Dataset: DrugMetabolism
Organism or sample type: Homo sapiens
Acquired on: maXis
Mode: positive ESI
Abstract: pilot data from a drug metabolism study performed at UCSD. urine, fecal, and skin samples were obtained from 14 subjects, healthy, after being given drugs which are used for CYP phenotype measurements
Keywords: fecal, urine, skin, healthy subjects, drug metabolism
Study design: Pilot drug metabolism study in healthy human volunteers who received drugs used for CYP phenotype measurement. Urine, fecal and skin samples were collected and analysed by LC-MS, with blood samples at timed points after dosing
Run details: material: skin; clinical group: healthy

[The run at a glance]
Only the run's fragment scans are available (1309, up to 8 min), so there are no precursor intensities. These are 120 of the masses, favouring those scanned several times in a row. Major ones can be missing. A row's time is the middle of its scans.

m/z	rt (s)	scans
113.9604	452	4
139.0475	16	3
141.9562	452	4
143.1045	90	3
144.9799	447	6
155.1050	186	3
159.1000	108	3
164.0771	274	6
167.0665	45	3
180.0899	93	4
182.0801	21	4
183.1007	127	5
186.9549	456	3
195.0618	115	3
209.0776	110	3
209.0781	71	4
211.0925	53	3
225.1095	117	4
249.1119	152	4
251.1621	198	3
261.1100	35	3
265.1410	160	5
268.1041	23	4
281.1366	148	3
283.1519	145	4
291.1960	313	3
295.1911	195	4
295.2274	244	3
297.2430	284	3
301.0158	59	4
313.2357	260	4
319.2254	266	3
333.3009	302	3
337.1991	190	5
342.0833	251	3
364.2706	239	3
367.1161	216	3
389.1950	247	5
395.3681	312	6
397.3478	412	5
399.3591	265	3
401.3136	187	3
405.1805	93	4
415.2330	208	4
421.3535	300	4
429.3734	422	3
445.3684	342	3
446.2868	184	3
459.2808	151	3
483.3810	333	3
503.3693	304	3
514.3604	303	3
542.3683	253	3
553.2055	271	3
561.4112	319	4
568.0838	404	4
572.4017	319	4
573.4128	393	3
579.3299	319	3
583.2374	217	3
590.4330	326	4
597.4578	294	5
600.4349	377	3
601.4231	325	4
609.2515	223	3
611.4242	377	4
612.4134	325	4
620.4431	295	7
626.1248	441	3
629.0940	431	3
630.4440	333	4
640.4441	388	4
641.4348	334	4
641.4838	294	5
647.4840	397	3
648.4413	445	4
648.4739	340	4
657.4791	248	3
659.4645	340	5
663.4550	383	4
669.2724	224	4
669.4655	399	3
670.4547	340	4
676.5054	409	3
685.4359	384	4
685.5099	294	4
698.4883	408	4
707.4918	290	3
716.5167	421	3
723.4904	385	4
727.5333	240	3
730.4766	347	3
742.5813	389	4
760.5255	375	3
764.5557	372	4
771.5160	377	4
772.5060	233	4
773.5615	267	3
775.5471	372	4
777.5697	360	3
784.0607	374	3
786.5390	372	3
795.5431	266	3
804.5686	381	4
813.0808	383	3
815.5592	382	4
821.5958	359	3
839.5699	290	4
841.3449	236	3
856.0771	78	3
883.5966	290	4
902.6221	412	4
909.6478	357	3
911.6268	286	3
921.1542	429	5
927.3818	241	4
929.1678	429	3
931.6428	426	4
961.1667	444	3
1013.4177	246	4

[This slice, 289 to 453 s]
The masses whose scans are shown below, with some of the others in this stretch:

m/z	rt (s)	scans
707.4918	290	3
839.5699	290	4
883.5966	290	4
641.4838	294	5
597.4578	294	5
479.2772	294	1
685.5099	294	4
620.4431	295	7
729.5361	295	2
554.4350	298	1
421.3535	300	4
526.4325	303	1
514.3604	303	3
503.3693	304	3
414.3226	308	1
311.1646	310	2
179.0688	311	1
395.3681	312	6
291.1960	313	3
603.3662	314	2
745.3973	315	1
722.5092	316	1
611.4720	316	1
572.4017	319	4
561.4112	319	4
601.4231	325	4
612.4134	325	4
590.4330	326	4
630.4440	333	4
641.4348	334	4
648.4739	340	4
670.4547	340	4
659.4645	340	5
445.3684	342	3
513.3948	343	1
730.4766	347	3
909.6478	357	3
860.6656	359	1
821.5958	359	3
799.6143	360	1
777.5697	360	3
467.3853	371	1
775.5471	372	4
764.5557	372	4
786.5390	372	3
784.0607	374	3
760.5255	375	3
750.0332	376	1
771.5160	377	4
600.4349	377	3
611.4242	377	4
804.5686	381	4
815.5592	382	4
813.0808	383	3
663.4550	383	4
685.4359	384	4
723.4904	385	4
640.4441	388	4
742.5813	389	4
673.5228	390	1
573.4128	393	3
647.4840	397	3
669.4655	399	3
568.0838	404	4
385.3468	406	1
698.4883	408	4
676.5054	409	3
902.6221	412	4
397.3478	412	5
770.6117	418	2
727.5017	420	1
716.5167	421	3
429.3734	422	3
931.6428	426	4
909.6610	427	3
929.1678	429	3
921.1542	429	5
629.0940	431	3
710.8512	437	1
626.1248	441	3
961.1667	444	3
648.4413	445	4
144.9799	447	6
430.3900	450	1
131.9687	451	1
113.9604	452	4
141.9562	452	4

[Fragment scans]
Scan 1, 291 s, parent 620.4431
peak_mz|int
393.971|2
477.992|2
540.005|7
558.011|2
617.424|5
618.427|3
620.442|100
Tentative composition C32H62NO10+. The call may need more than this one scan.

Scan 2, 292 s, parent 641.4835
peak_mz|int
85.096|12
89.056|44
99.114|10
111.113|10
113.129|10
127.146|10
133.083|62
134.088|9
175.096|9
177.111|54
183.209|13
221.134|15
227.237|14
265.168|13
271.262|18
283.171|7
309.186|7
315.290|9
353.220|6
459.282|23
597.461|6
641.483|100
Tentative composition C33H69O11+. This scan alone may not settle the call.

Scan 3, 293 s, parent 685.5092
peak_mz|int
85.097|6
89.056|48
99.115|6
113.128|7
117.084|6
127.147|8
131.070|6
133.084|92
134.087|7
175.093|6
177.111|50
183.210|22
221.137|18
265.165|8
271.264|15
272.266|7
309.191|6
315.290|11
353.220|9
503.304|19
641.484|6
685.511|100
[M+H]+ of C35H72O12; a weak lead is CCCCCCCCCCCCCOCCOCCOCCOCCOCCOCCOCCOCCOCCOCCOCCO or something close to it. Confidence 0.51.
Ranked candidates for C35H72O12 [M+H]+:
  CCCCCCCCCCCCCOCCOCCOCCOCCOCCOCCOCCOCCOCCOCCOCCO, p=0.37
  CC(C)CCCCCCCCCCOCCOCCOCCOCCOCCOCCOCCOCCOCCOCCOCCO, p=0.04
  not listed, p=0.59
Peaks:
  685.511: precursor
  641.484: C33H69O11+ (C2H4O lost)
  503.304: C22H47O12+
  315.290: C19H39O3+
  309.191: C14H29O7+
  271.264: C17H35O2+
  265.165: C12H25O6+
  221.137: C10H21O5+
  183.210: C13H27+
  177.111: C8H17O4+
  133.084: C6H13O3+
  131.070: C6H11O3+
  127.147: C9H19+
  99.115: C7H15+

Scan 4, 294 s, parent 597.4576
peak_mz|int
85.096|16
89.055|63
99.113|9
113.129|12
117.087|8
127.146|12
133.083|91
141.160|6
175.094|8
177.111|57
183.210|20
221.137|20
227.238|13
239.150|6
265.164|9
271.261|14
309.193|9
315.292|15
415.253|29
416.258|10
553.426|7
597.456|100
Likely formula C31H64O10 ([M+H]+, ion C31H65O10+).

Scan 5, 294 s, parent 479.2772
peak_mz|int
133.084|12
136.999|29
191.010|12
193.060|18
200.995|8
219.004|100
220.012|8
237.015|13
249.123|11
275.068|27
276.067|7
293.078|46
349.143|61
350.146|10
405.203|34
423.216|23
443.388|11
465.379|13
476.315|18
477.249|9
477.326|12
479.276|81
Neutral losses: C4H8 to 423.216. Candidate ion formulas, none certain: C23H44O8P+, score 0.28. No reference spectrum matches.

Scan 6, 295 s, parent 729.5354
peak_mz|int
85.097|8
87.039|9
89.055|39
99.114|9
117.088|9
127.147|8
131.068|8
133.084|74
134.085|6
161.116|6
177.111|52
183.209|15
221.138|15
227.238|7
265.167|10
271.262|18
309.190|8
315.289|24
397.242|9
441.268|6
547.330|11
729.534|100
Ion formula C37H77O13+; adduct and structure open.

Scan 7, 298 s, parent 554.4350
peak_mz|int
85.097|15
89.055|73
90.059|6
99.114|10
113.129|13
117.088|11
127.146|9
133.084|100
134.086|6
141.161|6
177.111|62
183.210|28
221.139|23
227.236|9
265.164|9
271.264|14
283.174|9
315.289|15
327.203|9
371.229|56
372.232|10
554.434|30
Small ions: 141.161 C10H21+, 127.146 C9H19+. No formula scored well. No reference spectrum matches.

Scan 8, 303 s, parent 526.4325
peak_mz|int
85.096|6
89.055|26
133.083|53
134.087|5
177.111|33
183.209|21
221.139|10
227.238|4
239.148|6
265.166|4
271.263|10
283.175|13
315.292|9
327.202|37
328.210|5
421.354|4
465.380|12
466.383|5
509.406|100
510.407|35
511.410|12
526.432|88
Likely formula C27H56O8 ([M+NH4]+, ion C27H60NO8+). Confidence 0.90. Class: Organooxygen compounds.
Ranked candidates for C27H56O8 [M+NH4]+:
  CCCCCCCCCCCCCOCCOCCOCCOCCOCCOCCOCCO, p=0.23
  CC(C)CCCCCCCCCCOCCOCCOCCOCCOCCOCCOCCO, p=0.16
  not listed, p=0.61
Peaks:
  526.432: precursor
  509.406: C27H57O8+ (NH3 lost)
  465.380: C25H53O7+ (C2H7NO lost)
  327.202: C14H31O8+
  283.175: C12H27O7+
  271.263: C17H35O2+
  239.148: C10H23O6+
  183.209: C13H27+

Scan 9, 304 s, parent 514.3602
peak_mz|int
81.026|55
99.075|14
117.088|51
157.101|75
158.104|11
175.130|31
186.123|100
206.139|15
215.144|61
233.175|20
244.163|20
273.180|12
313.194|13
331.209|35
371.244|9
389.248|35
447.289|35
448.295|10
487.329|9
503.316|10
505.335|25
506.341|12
Small ions: 157.101 C12H13+. No formula scored well. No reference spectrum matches.

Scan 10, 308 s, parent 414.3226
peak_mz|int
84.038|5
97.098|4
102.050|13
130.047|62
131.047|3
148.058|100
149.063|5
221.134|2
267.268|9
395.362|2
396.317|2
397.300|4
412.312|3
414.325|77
Likely Glu-C18:0, CCCCCCCCCCCCCCCCCC(=O)NC(CCC(=O)O)C(=O)O or a close isomer (C23H43NO5, [M+H]+). Confidence 0.89. Class: Carboxylic acids and derivatives.
Peaks:
  267.268: C18H35O+
  148.058: C5H10NO4+

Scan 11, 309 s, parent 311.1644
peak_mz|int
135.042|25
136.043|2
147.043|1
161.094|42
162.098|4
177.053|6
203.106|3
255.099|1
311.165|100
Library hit: Avobenzone; C20H22O3; [M+H]+; COc1ccc(C(=O)CC(=O)c2ccc(C(C)(C)C)cc2)cc1. A positional isomer or stereoisomer could give the same spectrum. Compound class: Linear 1,3-diarylpropanoids.
Peaks:
  311.165: precursor
  255.099: C16H15O3+ (C4H8 lost)
  203.106: C13H15O2+
  177.053: C10H9O3+
  161.094: C11H13O+
  147.043: C9H7O2+

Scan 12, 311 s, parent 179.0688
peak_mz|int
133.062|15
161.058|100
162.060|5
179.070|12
Ion formula C10H11O3+; adduct and structure open. Confidence 1.00. Class: Cinnamic acids and derivatives. Possibly formed in the source.
Peaks:
  179.070: precursor
  161.058: C10H9O2+ (H2O lost)
  133.062: C9H9O+ (CH2O2 lost)

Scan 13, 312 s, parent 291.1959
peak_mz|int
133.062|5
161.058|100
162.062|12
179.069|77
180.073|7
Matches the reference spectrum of Octinoxate. Formula C18H26O3, ion [M+H]+, structure CCCCC(CC)COC(=O)C=Cc1ccc(OC)cc1.
Peaks:
  179.069: C10H11O3+
  161.058: C10H9O2+

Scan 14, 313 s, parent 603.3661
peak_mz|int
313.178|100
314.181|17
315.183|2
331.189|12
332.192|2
Comes out with scan 13, and together they fit one molecule, C18H26O3, as [M+H]+ there and [2M+Na]+ here. That would make the ion C36H52NaO6+.

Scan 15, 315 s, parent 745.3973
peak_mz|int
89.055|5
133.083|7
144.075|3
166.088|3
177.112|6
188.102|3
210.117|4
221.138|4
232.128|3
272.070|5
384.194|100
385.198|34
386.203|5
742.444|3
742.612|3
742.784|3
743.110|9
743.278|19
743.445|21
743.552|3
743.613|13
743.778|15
Ion formula C48H54N2NaO4+; adduct and structure open. This scan alone may not settle the call. Confidence 0.90.

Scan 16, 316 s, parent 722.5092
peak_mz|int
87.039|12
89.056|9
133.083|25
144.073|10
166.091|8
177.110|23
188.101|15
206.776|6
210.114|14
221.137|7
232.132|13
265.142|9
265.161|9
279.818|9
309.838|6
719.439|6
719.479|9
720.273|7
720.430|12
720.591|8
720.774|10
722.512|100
Tentative composition C41H73NO7P+. This ion alone may not settle the call.

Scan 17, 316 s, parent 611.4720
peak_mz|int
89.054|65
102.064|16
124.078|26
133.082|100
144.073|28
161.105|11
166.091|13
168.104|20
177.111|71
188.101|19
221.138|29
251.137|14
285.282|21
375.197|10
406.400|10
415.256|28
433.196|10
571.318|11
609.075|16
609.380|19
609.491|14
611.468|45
Likely formula C32H66O10 ([M+H]+, ion C32H67O10+). Some main peaks are unassigned, so the spectrum may be mixed.

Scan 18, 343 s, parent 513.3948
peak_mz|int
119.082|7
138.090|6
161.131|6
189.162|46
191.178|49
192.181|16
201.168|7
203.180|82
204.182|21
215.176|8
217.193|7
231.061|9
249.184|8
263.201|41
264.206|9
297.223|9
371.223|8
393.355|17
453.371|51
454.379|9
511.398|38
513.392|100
Ion formula C33H53O4+; adduct and structure open. Confidence 1.00. Class: Prenol lipids.
Peaks:
  513.392: precursor
  453.371: C31H49O2+ (C2H4O2 lost)
  371.223: C23H31O4+
  263.201: C17H27O2+
  249.184: C16H25O2+
  217.193: C16H25+
  203.180: C15H23+
  191.178: C14H23+
  189.162: C14H21+
  161.131: C12H17+

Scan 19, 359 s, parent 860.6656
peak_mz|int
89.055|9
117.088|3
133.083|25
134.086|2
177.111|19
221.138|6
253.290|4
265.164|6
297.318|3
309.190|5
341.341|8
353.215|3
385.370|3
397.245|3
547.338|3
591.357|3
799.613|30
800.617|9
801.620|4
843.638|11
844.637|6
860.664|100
Tentative composition C44H94NO14+. Confidence 0.87.
Peaks:
  860.664: precursor
  844.637: C43H90NO14+ (CH4 lost)
  843.638: C44H91O14+ (NH3 lost)
  799.613: C42H87O13+ (C2H7NO lost)
  591.357: C26H55O14+
  353.215: C16H33O8+
  341.341: C22H45O2+
  309.190: C14H29O7+
  265.164: C12H25O6+
  253.290: C18H37+
  221.138: C10H21O5+
  177.111: C8H17O4+

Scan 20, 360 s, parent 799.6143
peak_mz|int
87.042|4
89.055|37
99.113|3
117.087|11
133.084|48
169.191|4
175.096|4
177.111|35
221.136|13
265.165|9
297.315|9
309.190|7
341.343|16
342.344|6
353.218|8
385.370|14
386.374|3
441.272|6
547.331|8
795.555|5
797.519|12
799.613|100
Tentative composition C42H87O13+. Confidence 0.56.
Ranked candidates for C42H86O13 [M+H]+:
  CCCCCCCCCCCCCCCCCCOCCOCCOCCOCCOCCOCCOCCOCCOCCOCCOCCOCCO, p=0.38
  not listed, p=0.62
Peaks:
  799.613: precursor
  547.331: C24H51O13+
  353.218: C16H33O8+
  341.343: C22H45O2+
  309.190: C14H29O7+
  297.315: C20H41O+
  265.165: C12H25O6+
  221.136: C10H21O5+
  177.111: C8H17O4+
  175.096: C8H15O4+
  133.084: C6H13O3+
  87.042: C4H7O2+

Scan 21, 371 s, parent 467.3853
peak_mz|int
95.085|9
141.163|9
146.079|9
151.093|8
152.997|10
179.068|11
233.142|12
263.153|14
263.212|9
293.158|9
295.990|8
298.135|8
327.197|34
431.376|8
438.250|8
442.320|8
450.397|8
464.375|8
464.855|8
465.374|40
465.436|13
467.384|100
Ion formula C30H52NaO2+; adduct and structure open. This ion alone may not settle the call.

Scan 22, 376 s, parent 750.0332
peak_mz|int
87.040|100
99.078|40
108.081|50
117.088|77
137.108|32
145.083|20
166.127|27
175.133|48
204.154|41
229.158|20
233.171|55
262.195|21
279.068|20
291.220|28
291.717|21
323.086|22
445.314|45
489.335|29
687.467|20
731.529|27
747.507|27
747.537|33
Small ions: 137.108 C8H13N2+, 108.081 C7H10N+. No formula scored well. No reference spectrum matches.

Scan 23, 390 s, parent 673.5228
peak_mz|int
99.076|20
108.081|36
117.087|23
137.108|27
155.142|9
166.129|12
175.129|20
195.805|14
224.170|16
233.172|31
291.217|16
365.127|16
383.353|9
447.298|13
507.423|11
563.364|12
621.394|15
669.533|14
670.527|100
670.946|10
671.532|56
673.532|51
Small ions: 137.108 C8H13N2+, 108.081 C7H10N+. No formula scored well. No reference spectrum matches.

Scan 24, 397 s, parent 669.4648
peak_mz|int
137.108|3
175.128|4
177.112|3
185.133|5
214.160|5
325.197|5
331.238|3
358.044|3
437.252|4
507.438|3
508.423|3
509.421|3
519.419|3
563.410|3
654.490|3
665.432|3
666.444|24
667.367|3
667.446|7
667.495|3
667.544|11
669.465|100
Small ions: 137.108 C8H13N2+. No formula scored well. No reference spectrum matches.

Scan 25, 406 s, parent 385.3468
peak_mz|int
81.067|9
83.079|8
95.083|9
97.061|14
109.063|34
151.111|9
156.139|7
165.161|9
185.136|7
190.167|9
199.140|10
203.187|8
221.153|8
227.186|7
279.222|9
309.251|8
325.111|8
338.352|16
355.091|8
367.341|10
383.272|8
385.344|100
Tentative composition C27H45O+.

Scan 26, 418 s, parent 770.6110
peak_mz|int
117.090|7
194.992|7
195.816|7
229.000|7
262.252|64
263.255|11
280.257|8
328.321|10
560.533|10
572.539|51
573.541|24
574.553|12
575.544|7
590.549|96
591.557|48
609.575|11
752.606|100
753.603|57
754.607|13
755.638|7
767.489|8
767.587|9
Likely formula C44H83NO9 ([M+H]+, ion C44H84NO9+). Confidence 0.95. Class: Sphingolipids.
Peaks:
  752.606: C44H82NO8+ (H2O lost)
  609.575: C39H77O4+
  590.549: C38H72NO3+
  574.553: C38H72NO2+
  572.539: C38H70NO2+
  560.533: C37H70NO2+
  328.321: C20H42NO2+
  262.252: C18H32N+
  117.090: C6H13O2+

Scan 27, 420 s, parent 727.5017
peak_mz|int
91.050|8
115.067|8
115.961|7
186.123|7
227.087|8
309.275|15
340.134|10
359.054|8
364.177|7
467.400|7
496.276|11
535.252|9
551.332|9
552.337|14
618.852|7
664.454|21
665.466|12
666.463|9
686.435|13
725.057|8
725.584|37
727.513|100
No formula scored well. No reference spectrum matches.

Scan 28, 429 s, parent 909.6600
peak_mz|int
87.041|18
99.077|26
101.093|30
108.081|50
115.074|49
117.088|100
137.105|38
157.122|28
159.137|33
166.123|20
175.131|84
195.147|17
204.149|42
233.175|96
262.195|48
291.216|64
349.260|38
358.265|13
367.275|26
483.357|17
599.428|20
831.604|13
Neutral losses: C6H6 to 831.604. Small ions: 108.081 C7H10N+. No formula scored well. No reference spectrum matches.

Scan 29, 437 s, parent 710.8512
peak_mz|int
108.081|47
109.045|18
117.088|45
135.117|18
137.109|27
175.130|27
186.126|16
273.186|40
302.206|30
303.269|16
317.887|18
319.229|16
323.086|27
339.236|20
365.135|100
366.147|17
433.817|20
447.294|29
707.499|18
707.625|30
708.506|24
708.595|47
Small ions: 135.117 C10H15+, 108.081 C7H10N+. No formula scored well. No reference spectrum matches.

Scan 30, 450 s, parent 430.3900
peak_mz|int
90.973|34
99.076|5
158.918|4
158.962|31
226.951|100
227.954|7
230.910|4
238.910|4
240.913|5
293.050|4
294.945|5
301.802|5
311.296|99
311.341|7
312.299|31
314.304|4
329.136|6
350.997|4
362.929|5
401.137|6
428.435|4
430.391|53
Ion formula C25H52NO4+; adduct and structure open. This scan alone may not settle the call. Some main peaks are unassigned, so the spectrum may be mixed.

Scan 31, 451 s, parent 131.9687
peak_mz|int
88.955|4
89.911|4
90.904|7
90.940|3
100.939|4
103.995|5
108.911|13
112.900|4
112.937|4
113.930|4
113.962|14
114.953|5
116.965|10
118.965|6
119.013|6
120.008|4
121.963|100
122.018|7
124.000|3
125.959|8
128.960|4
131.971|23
Likely inorganic or metal-containing ion. This scan alone may not settle the call. Confidence 0.68.

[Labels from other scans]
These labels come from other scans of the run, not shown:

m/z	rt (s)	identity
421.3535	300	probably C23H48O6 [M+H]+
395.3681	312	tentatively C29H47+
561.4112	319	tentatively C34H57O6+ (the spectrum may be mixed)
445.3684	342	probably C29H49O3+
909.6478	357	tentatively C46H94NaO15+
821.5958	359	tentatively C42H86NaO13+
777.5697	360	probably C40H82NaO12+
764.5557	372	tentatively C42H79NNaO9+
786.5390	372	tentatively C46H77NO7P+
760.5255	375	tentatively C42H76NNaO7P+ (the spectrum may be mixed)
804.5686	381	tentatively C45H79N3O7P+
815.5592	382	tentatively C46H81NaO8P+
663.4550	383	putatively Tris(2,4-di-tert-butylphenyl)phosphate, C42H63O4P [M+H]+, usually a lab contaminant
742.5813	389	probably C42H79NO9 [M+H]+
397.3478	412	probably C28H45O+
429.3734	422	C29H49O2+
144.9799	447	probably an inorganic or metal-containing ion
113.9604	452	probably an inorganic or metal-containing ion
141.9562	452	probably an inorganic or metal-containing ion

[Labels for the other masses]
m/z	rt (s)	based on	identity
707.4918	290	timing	probably [M+Na]+ of the molecule that gives 685.5099 (C35H72O12), usually a lab contaminant
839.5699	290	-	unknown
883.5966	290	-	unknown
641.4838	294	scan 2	tentatively C33H69O11+
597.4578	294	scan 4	probably C31H64O10 [M+H]+
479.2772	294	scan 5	unknown
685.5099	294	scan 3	tentatively CCCCCCCCCCCCCOCCOCCOCCOCCOCCOCCOCCOCCOCCOCCOCCO or an isomer, C35H72O12 [M+H]+, usually a lab contaminant
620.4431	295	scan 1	tentatively C32H62NO10+
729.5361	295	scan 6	probably C37H77O13+
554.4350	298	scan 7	unknown
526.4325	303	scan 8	probably C27H56O8 [M+NH4]+
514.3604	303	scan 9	unknown
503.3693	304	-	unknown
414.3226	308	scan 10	likely Glu-C18:0 or an isomer, C23H43NO5 [M+H]+
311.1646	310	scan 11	putatively Avobenzone, C20H22O3 [M+H]+
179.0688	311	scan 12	C10H11O3+
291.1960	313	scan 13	putatively Octinoxate, C18H26O3 [M+H]+, usually a lab contaminant
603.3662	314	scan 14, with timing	probably [2M+Na]+ of the molecule that gives 291.1960 (putatively Octinoxate), usually a lab contaminant
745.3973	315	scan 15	probably C48H54N2NaO4+
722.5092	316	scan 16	tentatively C41H73NO7P+
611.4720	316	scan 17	probably C32H66O10 [M+H]+ (the spectrum may be mixed)
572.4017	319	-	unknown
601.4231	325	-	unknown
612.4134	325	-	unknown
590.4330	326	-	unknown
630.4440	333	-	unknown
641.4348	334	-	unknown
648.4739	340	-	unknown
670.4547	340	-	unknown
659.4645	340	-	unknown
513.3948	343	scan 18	C33H53O4+
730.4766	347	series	likely a PEG-type polymer or detergent, in a series with steps of C2H4O
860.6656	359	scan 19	tentatively C44H94NO14+
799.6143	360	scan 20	tentatively C42H87O13+, in a PEG-type series, so probably a contaminant
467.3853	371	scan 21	probably C30H52NaO2+
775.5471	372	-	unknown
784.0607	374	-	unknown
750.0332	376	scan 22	unknown
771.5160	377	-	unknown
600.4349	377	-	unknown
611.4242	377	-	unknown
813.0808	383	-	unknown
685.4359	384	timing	probably [M+Na]+ of the molecule that gives 663.4550 (putatively Tris(2,4-di-tert-butylphenyl)phosphate), usually a lab contaminant
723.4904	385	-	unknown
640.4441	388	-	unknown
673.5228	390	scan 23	unknown
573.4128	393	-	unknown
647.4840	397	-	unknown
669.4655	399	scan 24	unknown
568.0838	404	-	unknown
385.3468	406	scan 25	tentatively C27H45O+
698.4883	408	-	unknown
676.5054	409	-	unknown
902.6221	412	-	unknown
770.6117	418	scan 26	probably C44H83NO9 [M+H]+
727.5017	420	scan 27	unknown
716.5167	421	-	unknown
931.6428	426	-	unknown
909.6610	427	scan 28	unknown
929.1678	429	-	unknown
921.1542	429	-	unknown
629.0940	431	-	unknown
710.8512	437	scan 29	unknown
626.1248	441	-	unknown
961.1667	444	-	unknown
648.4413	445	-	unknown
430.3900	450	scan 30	probably C25H52NO4+ (the spectrum may be mixed)
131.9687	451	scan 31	probably an inorganic or metal-containing ion

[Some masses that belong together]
- At 294 s, 2 masses probably come from one molecule, tentatively CCCCCCCCCCCCCOCCOCCOCCOCCOCCOCCOCCOCCOCCOCCOCCO or an isomer (C35H72O12), usually a lab contaminant: 685.5099 [M+H]+ and 707.4918 [M+Na]+.
- At 313 s, 2 masses probably come from one molecule, putatively Octinoxate (C18H26O3), usually a lab contaminant: 291.1960 [M+H]+ and 603.3662 [2M+Na]+.
- At 383 s, 2 masses probably come from one molecule, putatively Tris(2,4-di-tert-butylphenyl)phosphate (C42H63O4P), usually a lab contaminant: 663.4550 [M+H]+ and 685.4359 [M+Na]+.